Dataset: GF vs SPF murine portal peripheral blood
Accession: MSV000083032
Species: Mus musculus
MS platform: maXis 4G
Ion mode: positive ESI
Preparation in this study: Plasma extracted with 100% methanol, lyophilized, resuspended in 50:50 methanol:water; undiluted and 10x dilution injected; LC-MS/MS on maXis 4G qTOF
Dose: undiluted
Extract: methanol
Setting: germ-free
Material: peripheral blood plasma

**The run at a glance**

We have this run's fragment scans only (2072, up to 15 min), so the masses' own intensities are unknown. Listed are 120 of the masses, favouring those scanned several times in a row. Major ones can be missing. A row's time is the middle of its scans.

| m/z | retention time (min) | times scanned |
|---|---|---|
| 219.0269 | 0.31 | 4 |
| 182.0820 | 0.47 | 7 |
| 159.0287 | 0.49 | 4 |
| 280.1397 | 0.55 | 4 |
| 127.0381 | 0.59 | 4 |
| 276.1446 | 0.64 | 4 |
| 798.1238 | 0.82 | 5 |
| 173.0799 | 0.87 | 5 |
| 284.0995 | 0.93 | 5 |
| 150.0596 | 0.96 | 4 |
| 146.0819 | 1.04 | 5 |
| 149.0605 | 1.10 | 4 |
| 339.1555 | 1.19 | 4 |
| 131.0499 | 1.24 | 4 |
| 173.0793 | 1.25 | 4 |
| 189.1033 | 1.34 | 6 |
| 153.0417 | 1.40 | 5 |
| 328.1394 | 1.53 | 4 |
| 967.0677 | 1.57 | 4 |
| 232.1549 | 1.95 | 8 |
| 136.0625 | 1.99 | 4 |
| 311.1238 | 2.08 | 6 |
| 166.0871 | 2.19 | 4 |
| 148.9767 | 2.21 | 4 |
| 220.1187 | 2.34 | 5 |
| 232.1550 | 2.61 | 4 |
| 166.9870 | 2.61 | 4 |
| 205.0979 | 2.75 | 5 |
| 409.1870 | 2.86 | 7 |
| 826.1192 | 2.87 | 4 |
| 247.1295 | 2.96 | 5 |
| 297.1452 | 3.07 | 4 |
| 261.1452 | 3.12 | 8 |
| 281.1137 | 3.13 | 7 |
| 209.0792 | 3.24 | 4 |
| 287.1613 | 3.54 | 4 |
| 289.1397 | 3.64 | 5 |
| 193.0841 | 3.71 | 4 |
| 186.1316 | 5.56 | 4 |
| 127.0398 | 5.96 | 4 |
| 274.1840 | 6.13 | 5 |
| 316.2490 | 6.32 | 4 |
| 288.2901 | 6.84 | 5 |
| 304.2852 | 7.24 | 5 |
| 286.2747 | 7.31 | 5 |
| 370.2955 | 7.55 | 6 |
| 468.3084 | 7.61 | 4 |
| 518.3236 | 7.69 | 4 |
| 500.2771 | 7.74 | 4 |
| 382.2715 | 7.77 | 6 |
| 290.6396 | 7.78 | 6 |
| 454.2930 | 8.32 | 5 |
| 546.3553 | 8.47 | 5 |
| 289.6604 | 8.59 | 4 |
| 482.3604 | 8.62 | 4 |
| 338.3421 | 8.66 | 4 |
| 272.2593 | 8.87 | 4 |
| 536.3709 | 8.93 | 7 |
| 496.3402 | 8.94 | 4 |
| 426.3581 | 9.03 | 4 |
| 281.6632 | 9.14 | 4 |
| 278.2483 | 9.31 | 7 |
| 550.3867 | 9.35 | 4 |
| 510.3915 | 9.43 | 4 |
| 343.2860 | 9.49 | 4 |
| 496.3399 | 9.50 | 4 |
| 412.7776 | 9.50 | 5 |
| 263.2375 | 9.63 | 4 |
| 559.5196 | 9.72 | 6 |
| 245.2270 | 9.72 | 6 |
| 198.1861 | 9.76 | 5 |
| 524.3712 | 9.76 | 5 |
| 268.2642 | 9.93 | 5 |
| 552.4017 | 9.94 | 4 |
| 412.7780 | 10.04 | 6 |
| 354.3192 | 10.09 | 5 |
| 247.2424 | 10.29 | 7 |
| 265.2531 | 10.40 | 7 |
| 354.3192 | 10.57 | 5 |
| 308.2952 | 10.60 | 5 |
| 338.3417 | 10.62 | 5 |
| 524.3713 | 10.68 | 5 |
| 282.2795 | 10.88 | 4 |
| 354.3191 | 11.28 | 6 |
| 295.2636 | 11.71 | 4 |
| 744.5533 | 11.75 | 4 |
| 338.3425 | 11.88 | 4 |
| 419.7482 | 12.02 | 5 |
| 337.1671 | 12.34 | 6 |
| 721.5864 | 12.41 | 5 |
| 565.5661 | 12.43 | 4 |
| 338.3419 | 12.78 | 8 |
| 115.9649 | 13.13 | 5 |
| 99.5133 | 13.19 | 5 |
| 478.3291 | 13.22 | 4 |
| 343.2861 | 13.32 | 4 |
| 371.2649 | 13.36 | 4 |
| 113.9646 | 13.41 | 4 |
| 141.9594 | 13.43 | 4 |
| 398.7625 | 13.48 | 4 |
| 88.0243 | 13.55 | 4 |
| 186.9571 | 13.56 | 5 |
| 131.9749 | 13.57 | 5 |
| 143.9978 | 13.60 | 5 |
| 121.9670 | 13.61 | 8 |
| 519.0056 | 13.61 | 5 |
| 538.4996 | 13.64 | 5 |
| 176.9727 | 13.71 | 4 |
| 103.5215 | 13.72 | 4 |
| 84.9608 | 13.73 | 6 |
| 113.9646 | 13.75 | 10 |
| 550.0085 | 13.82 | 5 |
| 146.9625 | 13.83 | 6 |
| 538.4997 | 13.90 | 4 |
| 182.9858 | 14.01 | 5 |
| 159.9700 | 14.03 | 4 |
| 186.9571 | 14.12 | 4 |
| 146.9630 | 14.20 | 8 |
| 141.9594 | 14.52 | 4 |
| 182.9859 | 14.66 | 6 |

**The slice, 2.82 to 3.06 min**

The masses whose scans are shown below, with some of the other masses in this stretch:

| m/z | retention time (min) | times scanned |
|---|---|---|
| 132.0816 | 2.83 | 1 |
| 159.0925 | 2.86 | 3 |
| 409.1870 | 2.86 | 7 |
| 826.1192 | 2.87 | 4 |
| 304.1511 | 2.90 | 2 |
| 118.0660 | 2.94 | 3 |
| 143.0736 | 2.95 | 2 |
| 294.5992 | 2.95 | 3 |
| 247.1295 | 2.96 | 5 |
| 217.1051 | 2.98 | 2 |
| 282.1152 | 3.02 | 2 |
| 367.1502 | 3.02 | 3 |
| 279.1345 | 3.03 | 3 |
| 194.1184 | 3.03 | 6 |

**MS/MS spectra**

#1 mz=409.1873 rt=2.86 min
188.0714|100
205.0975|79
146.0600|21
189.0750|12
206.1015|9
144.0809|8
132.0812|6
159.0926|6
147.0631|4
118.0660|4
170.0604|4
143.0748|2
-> The ion is C22H25N4O4+. Confidence 0.99. Likely class: Indoles and derivatives.
Peak assignments: 118.0660 C8H8N+ | 132.0812 C9H10N+ | 144.0809 C10H10N+ | 146.0600 C9H8NO+ | 159.0926 C10H11N2+ | 188.0714 C11H10NO2+ | 205.0975 C11H13N2O2+

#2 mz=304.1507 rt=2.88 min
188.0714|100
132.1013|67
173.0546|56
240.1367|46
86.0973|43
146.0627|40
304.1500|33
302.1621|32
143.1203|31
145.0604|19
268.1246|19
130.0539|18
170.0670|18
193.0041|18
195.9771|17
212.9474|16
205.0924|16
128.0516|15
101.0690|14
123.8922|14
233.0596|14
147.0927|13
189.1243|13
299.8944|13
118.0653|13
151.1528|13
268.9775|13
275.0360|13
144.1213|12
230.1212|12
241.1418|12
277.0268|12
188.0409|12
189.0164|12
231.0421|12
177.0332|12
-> Precursor loses CH2O2 + H2O to 240.1367. Fragments with one fitting formula: 147.0927 C9H11N2+, 118.0653 C8H8N+, 86.0973 C5H12N+. Possible markers: 86.0973 (leucine or isoleucine immonium).

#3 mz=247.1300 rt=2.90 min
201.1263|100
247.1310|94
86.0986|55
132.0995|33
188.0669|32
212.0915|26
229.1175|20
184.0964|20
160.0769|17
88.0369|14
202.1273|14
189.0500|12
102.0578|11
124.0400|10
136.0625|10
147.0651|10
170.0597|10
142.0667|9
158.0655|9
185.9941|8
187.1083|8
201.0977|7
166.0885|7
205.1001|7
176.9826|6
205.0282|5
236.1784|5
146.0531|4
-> Ion formula probably C10H19N2O5+. This scan alone may not settle the call.

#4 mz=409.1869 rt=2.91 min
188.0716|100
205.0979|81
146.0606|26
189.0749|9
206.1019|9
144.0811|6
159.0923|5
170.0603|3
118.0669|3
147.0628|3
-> The ion is C22H25N4O4+. Confidence 0.99. Likely class: Indoles and derivatives.
Peak assignments: 144.0811 C10H10N+ | 146.0606 C9H8NO+ | 159.0923 C10H11N2+ | 188.0716 C11H10NO2+ | 205.0979 C11H13N2O2+

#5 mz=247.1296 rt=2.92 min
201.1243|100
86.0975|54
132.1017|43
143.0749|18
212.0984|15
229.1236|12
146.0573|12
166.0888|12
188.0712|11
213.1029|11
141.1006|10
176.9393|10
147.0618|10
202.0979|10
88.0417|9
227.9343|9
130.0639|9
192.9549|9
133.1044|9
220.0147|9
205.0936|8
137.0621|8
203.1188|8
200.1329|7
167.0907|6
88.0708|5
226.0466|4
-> Precursor loses CH2O2 to 201.1243. Fragments with one fitting formula: 86.0975 C5H12N+. Possible markers: 86.0975 (leucine or isoleucine immonium).

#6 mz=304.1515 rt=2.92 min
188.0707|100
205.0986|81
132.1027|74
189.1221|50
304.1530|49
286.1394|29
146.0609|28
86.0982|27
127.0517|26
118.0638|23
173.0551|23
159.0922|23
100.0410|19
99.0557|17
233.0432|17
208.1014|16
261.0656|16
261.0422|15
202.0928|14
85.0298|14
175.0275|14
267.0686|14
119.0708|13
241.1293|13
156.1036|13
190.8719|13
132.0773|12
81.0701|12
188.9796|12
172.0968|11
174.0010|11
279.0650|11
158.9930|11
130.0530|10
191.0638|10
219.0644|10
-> Formula candidates: C13H18N7O2+ 0.29. Fragments with one fitting formula: 132.1027 C6H14NO2+, 119.0708 C5H11O3+, 99.0557 C4H7N2O+, 81.0701 C6H9+.

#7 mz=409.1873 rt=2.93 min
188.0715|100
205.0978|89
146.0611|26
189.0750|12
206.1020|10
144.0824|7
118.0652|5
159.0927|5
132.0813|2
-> The ion is C22H25N4O4+. Confidence 0.99. Likely class: Indoles and derivatives.
Peak assignments: 118.0652 C8H8N+ | 144.0824 C10H10N+ | 146.0611 C9H8NO+ | 159.0927 C10H11N2+ | 188.0715 C11H10NO2+ | 205.0978 C11H13N2O2+

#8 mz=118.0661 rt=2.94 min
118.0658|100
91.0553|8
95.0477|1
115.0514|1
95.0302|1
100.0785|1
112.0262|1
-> Precursor loses HCN to 91.0553. Fragments with one fitting formula: 91.0553 C7H7+. Possible markers: 91.0553 (benzyl or tropylium).

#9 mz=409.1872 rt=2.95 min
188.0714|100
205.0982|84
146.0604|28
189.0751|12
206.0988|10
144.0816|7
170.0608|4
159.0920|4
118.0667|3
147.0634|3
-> The ion is C22H25N4O4+. Confidence 0.99. Likely class: Indoles and derivatives.
Peak assignments: 144.0816 C10H10N+ | 146.0604 C9H8NO+ | 170.0608 C11H8NO+ | 188.0714 C11H10NO2+ | 205.0982 C11H13N2O2+

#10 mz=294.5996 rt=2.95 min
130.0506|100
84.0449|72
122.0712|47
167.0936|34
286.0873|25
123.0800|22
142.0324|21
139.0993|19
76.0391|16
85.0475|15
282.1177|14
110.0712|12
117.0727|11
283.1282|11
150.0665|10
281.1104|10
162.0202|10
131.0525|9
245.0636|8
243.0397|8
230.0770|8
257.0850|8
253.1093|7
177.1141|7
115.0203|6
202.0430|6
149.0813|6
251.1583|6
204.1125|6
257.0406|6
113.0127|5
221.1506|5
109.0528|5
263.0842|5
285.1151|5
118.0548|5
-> Fragments with one fitting formula: 84.0449 C4H6NO+, 76.0391 C2H6NO2+. Possible markers: 84.0449 (glutamate or glutamine fragment).

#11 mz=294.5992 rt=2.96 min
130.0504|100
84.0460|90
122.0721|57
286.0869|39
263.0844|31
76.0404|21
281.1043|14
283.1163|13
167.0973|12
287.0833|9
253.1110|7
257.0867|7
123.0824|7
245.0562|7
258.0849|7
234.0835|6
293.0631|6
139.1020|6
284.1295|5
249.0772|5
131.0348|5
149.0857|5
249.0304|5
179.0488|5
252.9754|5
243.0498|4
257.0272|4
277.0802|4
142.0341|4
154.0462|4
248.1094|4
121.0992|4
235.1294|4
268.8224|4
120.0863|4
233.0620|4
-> Fragments with one fitting formula: 76.0404 C2H6NO2+.

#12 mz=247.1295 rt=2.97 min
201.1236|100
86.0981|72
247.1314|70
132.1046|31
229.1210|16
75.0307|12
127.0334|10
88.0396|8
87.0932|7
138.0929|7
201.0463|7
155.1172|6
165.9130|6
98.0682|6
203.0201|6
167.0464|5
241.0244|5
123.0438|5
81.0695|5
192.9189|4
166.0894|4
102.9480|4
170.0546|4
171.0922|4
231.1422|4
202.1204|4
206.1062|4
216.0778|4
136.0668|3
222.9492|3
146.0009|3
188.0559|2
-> Ion formula probably C10H19N2O5+. This scan alone may not settle the call.

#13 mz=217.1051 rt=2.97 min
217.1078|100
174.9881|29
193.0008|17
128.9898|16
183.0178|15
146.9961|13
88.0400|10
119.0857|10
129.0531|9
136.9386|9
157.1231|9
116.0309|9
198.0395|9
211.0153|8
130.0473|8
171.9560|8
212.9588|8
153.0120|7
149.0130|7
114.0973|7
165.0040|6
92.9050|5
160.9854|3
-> Fragments with one fitting formula: 119.0857 C9H11+.

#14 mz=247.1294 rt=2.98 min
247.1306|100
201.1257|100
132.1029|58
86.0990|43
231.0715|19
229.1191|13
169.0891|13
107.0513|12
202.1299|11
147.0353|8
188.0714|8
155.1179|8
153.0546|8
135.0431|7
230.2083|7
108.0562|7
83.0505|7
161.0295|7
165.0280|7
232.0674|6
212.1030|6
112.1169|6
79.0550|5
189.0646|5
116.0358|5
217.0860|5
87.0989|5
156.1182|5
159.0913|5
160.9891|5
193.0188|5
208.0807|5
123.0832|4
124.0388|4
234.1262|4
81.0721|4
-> Ion formula probably C10H19N2O5+.

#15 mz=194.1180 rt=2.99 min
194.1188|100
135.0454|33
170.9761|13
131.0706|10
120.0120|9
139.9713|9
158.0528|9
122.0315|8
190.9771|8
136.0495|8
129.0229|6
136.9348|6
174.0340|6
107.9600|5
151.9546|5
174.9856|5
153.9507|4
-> Ion formula probably C11H16NO2+.

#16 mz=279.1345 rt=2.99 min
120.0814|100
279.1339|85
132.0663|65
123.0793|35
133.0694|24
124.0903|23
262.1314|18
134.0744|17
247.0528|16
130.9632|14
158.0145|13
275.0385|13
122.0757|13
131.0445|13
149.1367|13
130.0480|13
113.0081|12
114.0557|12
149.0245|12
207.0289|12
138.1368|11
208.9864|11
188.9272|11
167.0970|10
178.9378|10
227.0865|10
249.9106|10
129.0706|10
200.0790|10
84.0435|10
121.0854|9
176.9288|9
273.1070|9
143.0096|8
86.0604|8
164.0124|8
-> Fragments with one fitting formula: 132.0663 C5H10NO3+, 129.0706 C10H9+, 120.0814 C8H10N+, 114.0557 C5H8NO2+, 86.0604 C4H8NO+. Possible markers: 120.0814 (phenylalanine immonium).

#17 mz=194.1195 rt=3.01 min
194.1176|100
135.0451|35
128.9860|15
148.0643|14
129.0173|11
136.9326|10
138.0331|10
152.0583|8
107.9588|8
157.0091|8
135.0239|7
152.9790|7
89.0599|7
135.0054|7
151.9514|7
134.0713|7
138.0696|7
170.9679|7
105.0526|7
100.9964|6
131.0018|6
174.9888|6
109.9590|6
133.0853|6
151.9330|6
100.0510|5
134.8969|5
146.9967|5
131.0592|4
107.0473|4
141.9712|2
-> Reads as inorganic or metal-containing ion. This scan alone may not settle the call. Confidence 0.74.

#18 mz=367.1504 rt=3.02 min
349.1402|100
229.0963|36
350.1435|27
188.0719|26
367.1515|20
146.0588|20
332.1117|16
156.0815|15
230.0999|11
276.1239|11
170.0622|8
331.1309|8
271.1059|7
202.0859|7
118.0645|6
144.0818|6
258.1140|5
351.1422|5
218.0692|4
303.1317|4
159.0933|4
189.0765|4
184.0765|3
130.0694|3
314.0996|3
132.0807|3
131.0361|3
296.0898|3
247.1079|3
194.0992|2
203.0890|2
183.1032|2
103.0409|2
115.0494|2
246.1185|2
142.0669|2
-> [M+H]+ of C17H22N2O7; probably 1-beta-D-Glucopyranosyl-L-tryptophan, NC(Cc1cn(C2OC(CO)C(O)C(O)C2O)c2ccccc12)C(=O)O or a near isomer. Confidence 0.81.
Peak assignments: 144.0818 C10H10N+ | 156.0815 C11H10N+ | 188.0719 C11H10NO2+ | 229.0963 C10H15NO5+• | 258.1140 C15H16NO3+ | 276.1239 C15H18NO4+ (loss of C2H5NO3) | 331.1309 C17H19N2O5+ (loss of 2 H2O) | 349.1402 C17H21N2O6+ (loss of H2O) | 367.1515 precursor

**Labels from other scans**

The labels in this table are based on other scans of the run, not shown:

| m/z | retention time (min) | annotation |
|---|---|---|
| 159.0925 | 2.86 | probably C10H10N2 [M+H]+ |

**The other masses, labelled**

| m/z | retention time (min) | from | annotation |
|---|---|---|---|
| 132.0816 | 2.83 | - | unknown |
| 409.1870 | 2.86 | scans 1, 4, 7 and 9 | C22H25N4O4+ |
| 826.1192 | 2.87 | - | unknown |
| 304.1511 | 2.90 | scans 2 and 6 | unknown |
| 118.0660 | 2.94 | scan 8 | unknown |
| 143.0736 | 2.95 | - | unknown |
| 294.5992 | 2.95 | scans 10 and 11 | unknown |
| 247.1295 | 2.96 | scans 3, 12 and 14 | tentatively C10H19N2O5+ |
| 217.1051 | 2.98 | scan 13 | unknown |
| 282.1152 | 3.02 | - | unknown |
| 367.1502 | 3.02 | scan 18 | likely 1-beta-D-Glucopyranosyl-L-tryptophan or an isomer, C17H22N2O7 [M+H]+ |
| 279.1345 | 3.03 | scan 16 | unknown |
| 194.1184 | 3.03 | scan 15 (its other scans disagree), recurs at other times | tentatively C11H16NO2+ (perhaps background, or a peak's tail) |